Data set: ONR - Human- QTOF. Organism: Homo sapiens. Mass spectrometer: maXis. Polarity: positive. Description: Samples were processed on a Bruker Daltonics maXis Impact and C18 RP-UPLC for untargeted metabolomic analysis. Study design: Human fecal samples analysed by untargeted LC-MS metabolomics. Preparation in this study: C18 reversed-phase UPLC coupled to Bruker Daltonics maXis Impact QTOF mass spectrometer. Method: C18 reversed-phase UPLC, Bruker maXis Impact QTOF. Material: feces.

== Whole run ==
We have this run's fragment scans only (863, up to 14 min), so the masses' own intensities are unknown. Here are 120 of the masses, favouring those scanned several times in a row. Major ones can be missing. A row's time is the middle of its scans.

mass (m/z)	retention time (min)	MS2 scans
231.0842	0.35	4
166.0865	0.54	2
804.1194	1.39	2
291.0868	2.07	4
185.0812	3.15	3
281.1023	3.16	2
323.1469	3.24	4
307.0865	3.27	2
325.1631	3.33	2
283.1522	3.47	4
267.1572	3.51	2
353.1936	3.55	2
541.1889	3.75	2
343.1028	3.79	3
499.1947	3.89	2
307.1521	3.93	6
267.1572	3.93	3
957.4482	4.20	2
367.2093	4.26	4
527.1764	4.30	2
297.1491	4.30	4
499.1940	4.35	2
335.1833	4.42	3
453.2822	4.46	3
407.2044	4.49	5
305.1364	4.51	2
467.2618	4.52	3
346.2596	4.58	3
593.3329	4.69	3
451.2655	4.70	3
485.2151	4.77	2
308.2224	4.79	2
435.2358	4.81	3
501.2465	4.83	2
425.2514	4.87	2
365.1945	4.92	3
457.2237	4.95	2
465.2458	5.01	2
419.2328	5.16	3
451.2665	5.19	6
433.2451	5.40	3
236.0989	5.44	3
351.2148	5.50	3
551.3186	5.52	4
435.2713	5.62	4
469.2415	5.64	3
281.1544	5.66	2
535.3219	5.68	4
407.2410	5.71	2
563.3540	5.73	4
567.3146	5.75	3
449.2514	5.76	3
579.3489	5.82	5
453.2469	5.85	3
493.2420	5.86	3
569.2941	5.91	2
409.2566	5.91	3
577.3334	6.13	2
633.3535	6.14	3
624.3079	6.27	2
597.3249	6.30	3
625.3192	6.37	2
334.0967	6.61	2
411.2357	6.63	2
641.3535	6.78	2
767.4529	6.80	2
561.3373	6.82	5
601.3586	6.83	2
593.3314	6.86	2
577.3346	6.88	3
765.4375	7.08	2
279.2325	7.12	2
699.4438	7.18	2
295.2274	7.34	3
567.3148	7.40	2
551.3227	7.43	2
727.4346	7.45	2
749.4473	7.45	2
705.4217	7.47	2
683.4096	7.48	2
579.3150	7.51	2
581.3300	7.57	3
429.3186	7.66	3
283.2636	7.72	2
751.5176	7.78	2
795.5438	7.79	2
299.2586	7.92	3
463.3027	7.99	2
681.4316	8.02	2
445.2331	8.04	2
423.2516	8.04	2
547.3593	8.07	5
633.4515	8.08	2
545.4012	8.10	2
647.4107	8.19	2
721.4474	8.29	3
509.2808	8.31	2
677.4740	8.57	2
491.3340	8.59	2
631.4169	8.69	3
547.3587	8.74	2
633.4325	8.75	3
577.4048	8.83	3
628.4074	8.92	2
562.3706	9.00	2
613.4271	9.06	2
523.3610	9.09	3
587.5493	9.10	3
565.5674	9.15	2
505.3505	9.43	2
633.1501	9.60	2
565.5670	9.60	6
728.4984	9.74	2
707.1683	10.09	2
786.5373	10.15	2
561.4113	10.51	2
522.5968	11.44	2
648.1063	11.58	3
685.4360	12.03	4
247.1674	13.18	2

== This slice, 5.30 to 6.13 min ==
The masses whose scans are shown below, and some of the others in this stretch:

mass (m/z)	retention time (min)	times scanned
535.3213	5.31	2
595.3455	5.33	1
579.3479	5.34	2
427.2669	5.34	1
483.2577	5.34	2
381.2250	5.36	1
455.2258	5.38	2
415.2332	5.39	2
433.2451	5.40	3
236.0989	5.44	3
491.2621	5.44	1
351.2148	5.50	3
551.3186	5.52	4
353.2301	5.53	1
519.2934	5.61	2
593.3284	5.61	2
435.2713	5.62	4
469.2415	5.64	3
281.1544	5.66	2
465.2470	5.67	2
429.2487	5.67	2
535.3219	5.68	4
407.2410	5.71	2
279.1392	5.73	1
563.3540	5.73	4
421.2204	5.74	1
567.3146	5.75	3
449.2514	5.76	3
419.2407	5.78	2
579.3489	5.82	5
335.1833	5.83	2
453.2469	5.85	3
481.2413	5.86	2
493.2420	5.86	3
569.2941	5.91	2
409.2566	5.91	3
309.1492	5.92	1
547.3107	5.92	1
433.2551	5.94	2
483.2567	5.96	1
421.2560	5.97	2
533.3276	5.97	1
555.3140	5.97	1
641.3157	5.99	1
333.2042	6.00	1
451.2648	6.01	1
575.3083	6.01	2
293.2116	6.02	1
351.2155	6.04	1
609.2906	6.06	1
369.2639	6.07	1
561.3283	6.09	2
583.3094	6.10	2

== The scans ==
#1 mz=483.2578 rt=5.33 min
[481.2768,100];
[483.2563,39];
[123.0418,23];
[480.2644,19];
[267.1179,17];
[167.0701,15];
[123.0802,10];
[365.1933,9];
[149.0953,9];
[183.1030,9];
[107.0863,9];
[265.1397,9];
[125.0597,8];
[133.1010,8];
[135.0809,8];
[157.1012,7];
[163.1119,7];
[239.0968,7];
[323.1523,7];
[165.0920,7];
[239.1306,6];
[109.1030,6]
Small ions: 163.1119 C11H15O+, 157.1012 C12H13+, 135.0809 C9H11O+, 133.1010 C10H13+, 125.0597 C7H9O2+. Formula: undetermined. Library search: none.

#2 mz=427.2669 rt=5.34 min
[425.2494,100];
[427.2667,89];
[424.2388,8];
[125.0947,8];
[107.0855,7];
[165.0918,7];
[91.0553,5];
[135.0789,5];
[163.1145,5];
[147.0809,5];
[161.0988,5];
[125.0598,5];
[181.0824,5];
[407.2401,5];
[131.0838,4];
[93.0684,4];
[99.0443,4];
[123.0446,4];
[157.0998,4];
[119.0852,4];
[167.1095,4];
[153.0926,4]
Small ions: 165.0918 C10H13O2+, 107.0855 C8H11+. Formula: undetermined. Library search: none.

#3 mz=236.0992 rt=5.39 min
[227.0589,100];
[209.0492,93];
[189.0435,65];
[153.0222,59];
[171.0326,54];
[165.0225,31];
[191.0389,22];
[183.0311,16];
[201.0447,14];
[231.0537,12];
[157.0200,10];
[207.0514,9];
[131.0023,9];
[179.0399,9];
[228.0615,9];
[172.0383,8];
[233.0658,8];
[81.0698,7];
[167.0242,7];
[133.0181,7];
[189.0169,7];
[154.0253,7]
Likely calcium adduct ion: CaC8H22NO2S+. (p = 0.66)

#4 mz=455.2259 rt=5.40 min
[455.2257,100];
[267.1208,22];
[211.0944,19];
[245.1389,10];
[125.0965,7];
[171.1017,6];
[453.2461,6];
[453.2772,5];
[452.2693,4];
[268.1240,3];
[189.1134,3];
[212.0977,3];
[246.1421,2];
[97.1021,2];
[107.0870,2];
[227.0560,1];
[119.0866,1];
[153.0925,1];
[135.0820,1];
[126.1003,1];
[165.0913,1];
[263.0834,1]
Ion formula probably C21H36NaO9+.
Fragment ions: m/z 97.1021 C7H13+ | m/z 119.0866 C9H11+ | m/z 125.0965 C8H13O+ | m/z 171.1017 C9H15O3+ | m/z 189.1134 C9H17O4+ | m/z 211.0944 C9H16NaO4+ | m/z 227.0560 C10H11O6+ | m/z 245.1389 C12H21O5+ | m/z 267.1208 C12H20NaO5+ | m/z 455.2257 precursor

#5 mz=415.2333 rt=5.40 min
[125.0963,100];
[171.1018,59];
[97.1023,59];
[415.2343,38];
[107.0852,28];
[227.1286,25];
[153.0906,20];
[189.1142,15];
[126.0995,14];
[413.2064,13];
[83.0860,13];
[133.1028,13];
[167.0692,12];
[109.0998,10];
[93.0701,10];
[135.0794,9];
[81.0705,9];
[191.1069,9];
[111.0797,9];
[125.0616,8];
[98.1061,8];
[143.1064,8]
Ion formula probably C21H35O8+. (p = 0.67).
Fragment ions: m/z 81.0705 C6H9+ | m/z 83.0860 C6H11+ | m/z 93.0701 C7H9+ | m/z 97.1023 C7H13+ | m/z 107.0852 C8H11+ | m/z 125.0963 C8H13O+ | m/z 143.1064 C8H15O2+ | m/z 153.0906 C9H13O2+ | m/z 171.1018 C9H15O3+ | m/z 191.1069 C12H15O2+ | m/z 227.1286 C12H19O4+ | m/z 415.2343 precursor

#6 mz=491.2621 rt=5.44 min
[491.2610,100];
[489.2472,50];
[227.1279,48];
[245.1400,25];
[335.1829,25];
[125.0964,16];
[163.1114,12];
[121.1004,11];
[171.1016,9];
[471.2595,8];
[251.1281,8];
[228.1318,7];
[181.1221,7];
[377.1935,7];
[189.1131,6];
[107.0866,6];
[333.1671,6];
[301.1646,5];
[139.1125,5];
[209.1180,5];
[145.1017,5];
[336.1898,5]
Small ions: 171.1016 C9H15O3+, 145.1017 C11H13+, 139.1125 C9H15O+, 125.0964 C8H13O+. Formula: undetermined. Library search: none.

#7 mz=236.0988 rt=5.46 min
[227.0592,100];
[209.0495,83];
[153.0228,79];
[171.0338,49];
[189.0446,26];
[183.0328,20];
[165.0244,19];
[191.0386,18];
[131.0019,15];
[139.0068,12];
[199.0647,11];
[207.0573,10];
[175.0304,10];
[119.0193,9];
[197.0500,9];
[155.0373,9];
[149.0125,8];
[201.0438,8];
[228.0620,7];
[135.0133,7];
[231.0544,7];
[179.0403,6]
Likely calcium adduct ion: CaC8H22NO2S+. (p = 0.66)

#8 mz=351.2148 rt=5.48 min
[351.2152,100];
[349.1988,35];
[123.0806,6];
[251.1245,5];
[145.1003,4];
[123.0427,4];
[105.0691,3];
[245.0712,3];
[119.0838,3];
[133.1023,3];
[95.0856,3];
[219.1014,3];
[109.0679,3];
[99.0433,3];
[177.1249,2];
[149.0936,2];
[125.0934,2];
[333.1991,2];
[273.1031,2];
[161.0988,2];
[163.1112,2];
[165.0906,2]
Ion formula probably C18H32NaO5+.

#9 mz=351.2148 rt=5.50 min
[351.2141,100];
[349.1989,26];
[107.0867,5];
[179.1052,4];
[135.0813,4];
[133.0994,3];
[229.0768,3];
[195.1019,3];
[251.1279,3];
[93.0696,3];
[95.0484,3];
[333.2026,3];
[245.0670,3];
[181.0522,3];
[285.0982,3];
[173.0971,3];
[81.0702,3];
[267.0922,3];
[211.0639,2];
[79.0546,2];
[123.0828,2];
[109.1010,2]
Ion formula probably C18H32NaO5+.

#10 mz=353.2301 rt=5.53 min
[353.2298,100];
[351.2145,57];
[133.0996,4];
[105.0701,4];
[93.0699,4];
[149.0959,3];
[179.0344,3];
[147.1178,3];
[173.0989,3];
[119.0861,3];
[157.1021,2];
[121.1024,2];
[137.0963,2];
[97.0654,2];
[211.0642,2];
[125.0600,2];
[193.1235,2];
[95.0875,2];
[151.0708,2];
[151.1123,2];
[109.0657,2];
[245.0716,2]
Ion formula probably C18H34NaO5+. A better scan would help confirm this.

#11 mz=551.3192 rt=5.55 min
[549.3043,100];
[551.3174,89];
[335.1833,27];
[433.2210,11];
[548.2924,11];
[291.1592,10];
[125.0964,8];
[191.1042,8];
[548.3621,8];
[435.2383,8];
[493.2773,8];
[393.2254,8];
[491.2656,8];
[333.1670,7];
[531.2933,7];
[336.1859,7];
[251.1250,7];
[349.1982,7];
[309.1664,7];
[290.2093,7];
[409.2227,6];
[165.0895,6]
Small ions: 125.0964 C8H13O+. Formula: undetermined. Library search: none.

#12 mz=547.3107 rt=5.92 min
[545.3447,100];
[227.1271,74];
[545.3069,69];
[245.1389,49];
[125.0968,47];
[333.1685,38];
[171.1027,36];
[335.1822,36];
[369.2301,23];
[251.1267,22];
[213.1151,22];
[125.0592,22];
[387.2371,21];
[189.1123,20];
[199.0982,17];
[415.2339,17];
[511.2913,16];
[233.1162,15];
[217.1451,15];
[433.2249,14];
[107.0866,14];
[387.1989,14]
Small ions: 125.0968 C8H13O+. Formula: undetermined. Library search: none.

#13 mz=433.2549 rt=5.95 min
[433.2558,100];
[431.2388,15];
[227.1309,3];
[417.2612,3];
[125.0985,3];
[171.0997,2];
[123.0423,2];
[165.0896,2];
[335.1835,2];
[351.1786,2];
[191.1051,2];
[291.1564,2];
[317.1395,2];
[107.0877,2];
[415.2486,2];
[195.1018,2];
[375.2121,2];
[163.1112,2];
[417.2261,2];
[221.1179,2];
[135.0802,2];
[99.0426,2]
Formula: undetermined. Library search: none.

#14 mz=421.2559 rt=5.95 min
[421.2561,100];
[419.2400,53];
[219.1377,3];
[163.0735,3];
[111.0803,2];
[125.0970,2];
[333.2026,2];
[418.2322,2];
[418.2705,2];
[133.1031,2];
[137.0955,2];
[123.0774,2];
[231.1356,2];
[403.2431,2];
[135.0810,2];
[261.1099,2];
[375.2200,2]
Likely formula C22H38O6 ([M+Na]+, ion C22H38NaO6+).

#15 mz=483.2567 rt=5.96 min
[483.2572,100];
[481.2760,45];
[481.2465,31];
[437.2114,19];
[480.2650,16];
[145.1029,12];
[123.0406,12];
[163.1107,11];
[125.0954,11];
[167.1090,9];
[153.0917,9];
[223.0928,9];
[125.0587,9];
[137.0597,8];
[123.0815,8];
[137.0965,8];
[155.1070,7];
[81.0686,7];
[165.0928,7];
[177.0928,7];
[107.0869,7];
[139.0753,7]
Small ions: 155.1070 C9H15O2+, 153.0917 C9H13O2+, 137.0965 C9H13O+. Formula: undetermined. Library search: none.

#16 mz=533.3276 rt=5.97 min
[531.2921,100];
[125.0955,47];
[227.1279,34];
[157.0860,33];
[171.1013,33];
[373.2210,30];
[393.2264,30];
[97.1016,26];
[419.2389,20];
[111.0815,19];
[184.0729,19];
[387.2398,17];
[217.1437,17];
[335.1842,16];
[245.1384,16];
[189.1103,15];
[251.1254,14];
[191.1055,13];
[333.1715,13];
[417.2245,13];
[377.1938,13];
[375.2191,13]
Small ions: 157.0860 C8H13O3+, 97.1016 C7H13+. Formula: undetermined. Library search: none.

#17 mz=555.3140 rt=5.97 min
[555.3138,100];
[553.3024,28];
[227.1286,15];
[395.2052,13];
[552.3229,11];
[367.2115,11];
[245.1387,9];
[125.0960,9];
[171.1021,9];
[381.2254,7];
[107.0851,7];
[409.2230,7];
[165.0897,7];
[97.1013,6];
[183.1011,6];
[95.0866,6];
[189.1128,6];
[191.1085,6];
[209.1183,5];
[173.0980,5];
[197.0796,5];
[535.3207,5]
Small ions: 171.1021 C9H15O3+, 125.0960 C8H13O+, 97.1013 C7H13+. Formula: undetermined. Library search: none.

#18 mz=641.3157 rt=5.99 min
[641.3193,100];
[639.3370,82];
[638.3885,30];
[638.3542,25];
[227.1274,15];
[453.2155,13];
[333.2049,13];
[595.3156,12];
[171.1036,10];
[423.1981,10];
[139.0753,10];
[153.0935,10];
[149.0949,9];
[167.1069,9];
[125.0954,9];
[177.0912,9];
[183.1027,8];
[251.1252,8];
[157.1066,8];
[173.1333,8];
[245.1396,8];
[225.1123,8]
Small ions: 173.1333 C13H17+, 167.1069 C10H15O2+. Formula: undetermined. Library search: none.

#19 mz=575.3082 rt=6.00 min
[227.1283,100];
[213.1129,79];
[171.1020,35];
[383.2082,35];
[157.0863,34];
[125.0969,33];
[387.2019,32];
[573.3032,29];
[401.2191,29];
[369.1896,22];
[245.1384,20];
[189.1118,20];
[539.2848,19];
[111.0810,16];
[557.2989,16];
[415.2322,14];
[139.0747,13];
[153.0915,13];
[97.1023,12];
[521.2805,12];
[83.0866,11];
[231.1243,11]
Ion formula probably C28H47O12+.
Fragment ions: m/z 83.0866 C6H11+ | m/z 97.1023 C7H13+ | m/z 111.0810 C7H11O+ | m/z 125.0969 C8H13O+ | m/z 139.0747 C8H11O2+ | m/z 153.0915 C9H13O2+ | m/z 157.0863 C8H13O3+ | m/z 171.1020 C9H15O3+ | m/z 189.1118 C9H17O4+ | m/z 213.1129 C11H17O4+ | m/z 227.1283 C12H19O4+ | m/z 245.1384 C12H21O5+ | m/z 383.2082 C20H31O7+ | m/z 387.2019 C19H31O8+ | m/z 401.2191 C20H33O8+ | m/z 539.2848 C28H43O10+ (2 H2O lost)

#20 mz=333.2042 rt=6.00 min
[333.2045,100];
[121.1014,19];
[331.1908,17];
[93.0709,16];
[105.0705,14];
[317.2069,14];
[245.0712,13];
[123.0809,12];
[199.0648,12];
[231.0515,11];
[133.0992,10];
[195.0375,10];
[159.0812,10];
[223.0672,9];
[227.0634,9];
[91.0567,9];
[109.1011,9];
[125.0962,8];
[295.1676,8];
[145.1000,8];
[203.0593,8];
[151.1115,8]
Ion formula probably C18H30NaO4+.

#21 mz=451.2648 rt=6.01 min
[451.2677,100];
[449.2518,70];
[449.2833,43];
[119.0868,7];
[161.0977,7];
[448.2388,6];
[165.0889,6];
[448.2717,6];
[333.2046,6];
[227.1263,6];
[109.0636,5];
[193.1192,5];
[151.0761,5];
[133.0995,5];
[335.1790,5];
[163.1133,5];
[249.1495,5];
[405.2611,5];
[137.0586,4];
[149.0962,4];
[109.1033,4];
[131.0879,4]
Small ions: 151.0761 C9H11O2+, 149.0962 C10H13O+. Formula: undetermined. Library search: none.

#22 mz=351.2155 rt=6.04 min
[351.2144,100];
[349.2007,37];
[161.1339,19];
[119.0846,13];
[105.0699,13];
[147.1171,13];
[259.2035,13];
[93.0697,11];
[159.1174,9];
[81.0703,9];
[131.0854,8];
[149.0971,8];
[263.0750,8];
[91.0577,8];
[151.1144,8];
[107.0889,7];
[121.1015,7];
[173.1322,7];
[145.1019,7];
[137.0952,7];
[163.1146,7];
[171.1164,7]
Small ions: 159.1174 C12H15+, 147.1171 C11H15+, 145.1019 C11H13+, 131.0854 C10H11+, 121.1015 C9H13+, 105.0699 C8H9+, 93.0697 C7H9+, 81.0703 C6H9+. Formula: undetermined. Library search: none.

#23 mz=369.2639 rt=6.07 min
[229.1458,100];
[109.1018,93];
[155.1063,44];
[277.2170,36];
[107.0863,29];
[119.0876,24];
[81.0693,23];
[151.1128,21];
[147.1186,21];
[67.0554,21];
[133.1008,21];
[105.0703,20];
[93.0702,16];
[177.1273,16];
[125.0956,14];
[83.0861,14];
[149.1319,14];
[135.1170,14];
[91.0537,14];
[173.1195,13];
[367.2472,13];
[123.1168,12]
Likely formula C21H36O5 ([M+H]+, ion C21H37O5+). (p = 0.76).
Fragment ions: m/z 81.0693 C6H9+ | m/z 83.0861 C6H11+ | m/z 91.0537 C7H7+ | m/z 93.0702 C7H9+ | m/z 105.0703 C8H9+ | m/z 107.0863 C8H11+ | m/z 109.1018 C8H13+ | m/z 123.1168 C9H15+ | m/z 125.0956 C8H13O+ | m/z 133.1008 C10H13+ | m/z 135.1170 C10H15+ | m/z 149.1319 C11H17+ | m/z 151.1128 C10H15O+ | m/z 155.1063 C9H15O2+ | m/z 177.1273 C12H17O+ | m/z 277.2170 C18H29O2+ (C3H8O3 lost)

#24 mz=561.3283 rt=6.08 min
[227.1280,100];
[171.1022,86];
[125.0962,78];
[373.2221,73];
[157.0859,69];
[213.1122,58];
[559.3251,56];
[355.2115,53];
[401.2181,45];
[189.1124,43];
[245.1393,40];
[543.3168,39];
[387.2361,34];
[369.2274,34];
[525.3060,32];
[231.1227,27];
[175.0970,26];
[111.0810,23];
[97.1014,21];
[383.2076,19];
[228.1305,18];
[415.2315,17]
Ion formula probably C28H49O11+.
Fragment ions: m/z 97.1014 C7H13+ | m/z 111.0810 C7H11O+ | m/z 125.0962 C8H13O+ | m/z 157.0859 C8H13O3+ | m/z 171.1022 C9H15O3+ | m/z 175.0970 C8H15O4+ | m/z 189.1124 C9H17O4+ | m/z 213.1122 C11H17O4+ | m/z 227.1280 C12H19O4+ | m/z 231.1227 C11H19O5+ | m/z 245.1393 C12H21O5+ | m/z 355.2115 C19H31O6+ | m/z 369.2274 C20H33O6+ | m/z 373.2221 C19H33O7+ | m/z 383.2076 C20H31O7+ | m/z 401.2181 C20H33O8+ | m/z 525.3060 C28H45O9+ (2 H2O lost) | m/z 543.3168 C28H47O10+ (H2O lost)

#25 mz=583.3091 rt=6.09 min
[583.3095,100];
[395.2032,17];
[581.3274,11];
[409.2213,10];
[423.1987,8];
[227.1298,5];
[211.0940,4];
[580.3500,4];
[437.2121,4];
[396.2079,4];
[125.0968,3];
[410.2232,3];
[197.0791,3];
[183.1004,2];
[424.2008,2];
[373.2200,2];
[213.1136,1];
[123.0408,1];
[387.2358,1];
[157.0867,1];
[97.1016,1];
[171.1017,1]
Composition C28H48NaO11+; not identified further. A better scan would help confirm this.

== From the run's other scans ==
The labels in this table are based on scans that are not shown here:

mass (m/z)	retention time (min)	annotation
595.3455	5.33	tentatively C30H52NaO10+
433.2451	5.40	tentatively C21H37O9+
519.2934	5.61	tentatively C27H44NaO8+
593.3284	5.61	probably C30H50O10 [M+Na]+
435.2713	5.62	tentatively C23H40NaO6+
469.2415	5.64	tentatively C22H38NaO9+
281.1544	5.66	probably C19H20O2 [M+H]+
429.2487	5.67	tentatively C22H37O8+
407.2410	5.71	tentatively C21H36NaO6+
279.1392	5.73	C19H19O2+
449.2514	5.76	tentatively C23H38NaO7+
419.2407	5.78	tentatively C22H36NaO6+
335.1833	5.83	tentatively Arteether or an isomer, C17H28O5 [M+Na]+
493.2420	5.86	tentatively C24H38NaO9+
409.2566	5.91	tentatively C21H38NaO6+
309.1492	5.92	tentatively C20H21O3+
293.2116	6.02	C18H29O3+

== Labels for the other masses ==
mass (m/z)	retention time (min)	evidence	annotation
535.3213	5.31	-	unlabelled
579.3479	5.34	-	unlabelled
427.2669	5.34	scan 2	unlabelled
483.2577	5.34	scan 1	unlabelled
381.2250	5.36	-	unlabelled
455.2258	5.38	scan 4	tentatively C21H36NaO9+
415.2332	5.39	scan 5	tentatively C21H35O8+
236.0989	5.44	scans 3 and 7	probably a calcium adduct ion
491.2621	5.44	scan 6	unlabelled
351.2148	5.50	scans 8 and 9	tentatively C18H32NaO5+
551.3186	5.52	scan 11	unlabelled
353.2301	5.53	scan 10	tentatively C18H34NaO5+
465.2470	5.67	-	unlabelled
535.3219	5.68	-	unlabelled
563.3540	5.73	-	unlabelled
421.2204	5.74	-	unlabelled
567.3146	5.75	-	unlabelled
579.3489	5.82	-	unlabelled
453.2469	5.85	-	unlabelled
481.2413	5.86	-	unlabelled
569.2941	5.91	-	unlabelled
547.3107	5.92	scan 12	unlabelled
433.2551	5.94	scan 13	unlabelled
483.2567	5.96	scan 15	unlabelled
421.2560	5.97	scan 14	probably C22H38O6 [M+Na]+
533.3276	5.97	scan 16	unlabelled
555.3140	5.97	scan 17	unlabelled
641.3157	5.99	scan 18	unlabelled
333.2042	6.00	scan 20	tentatively C18H30NaO4+
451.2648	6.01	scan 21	unlabelled
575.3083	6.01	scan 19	tentatively C28H47O12+
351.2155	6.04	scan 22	unlabelled
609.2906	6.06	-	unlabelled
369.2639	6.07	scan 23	probably C21H36O5 [M+H]+
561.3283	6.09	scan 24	tentatively C28H49O11+
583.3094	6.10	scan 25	probably C28H48NaO11+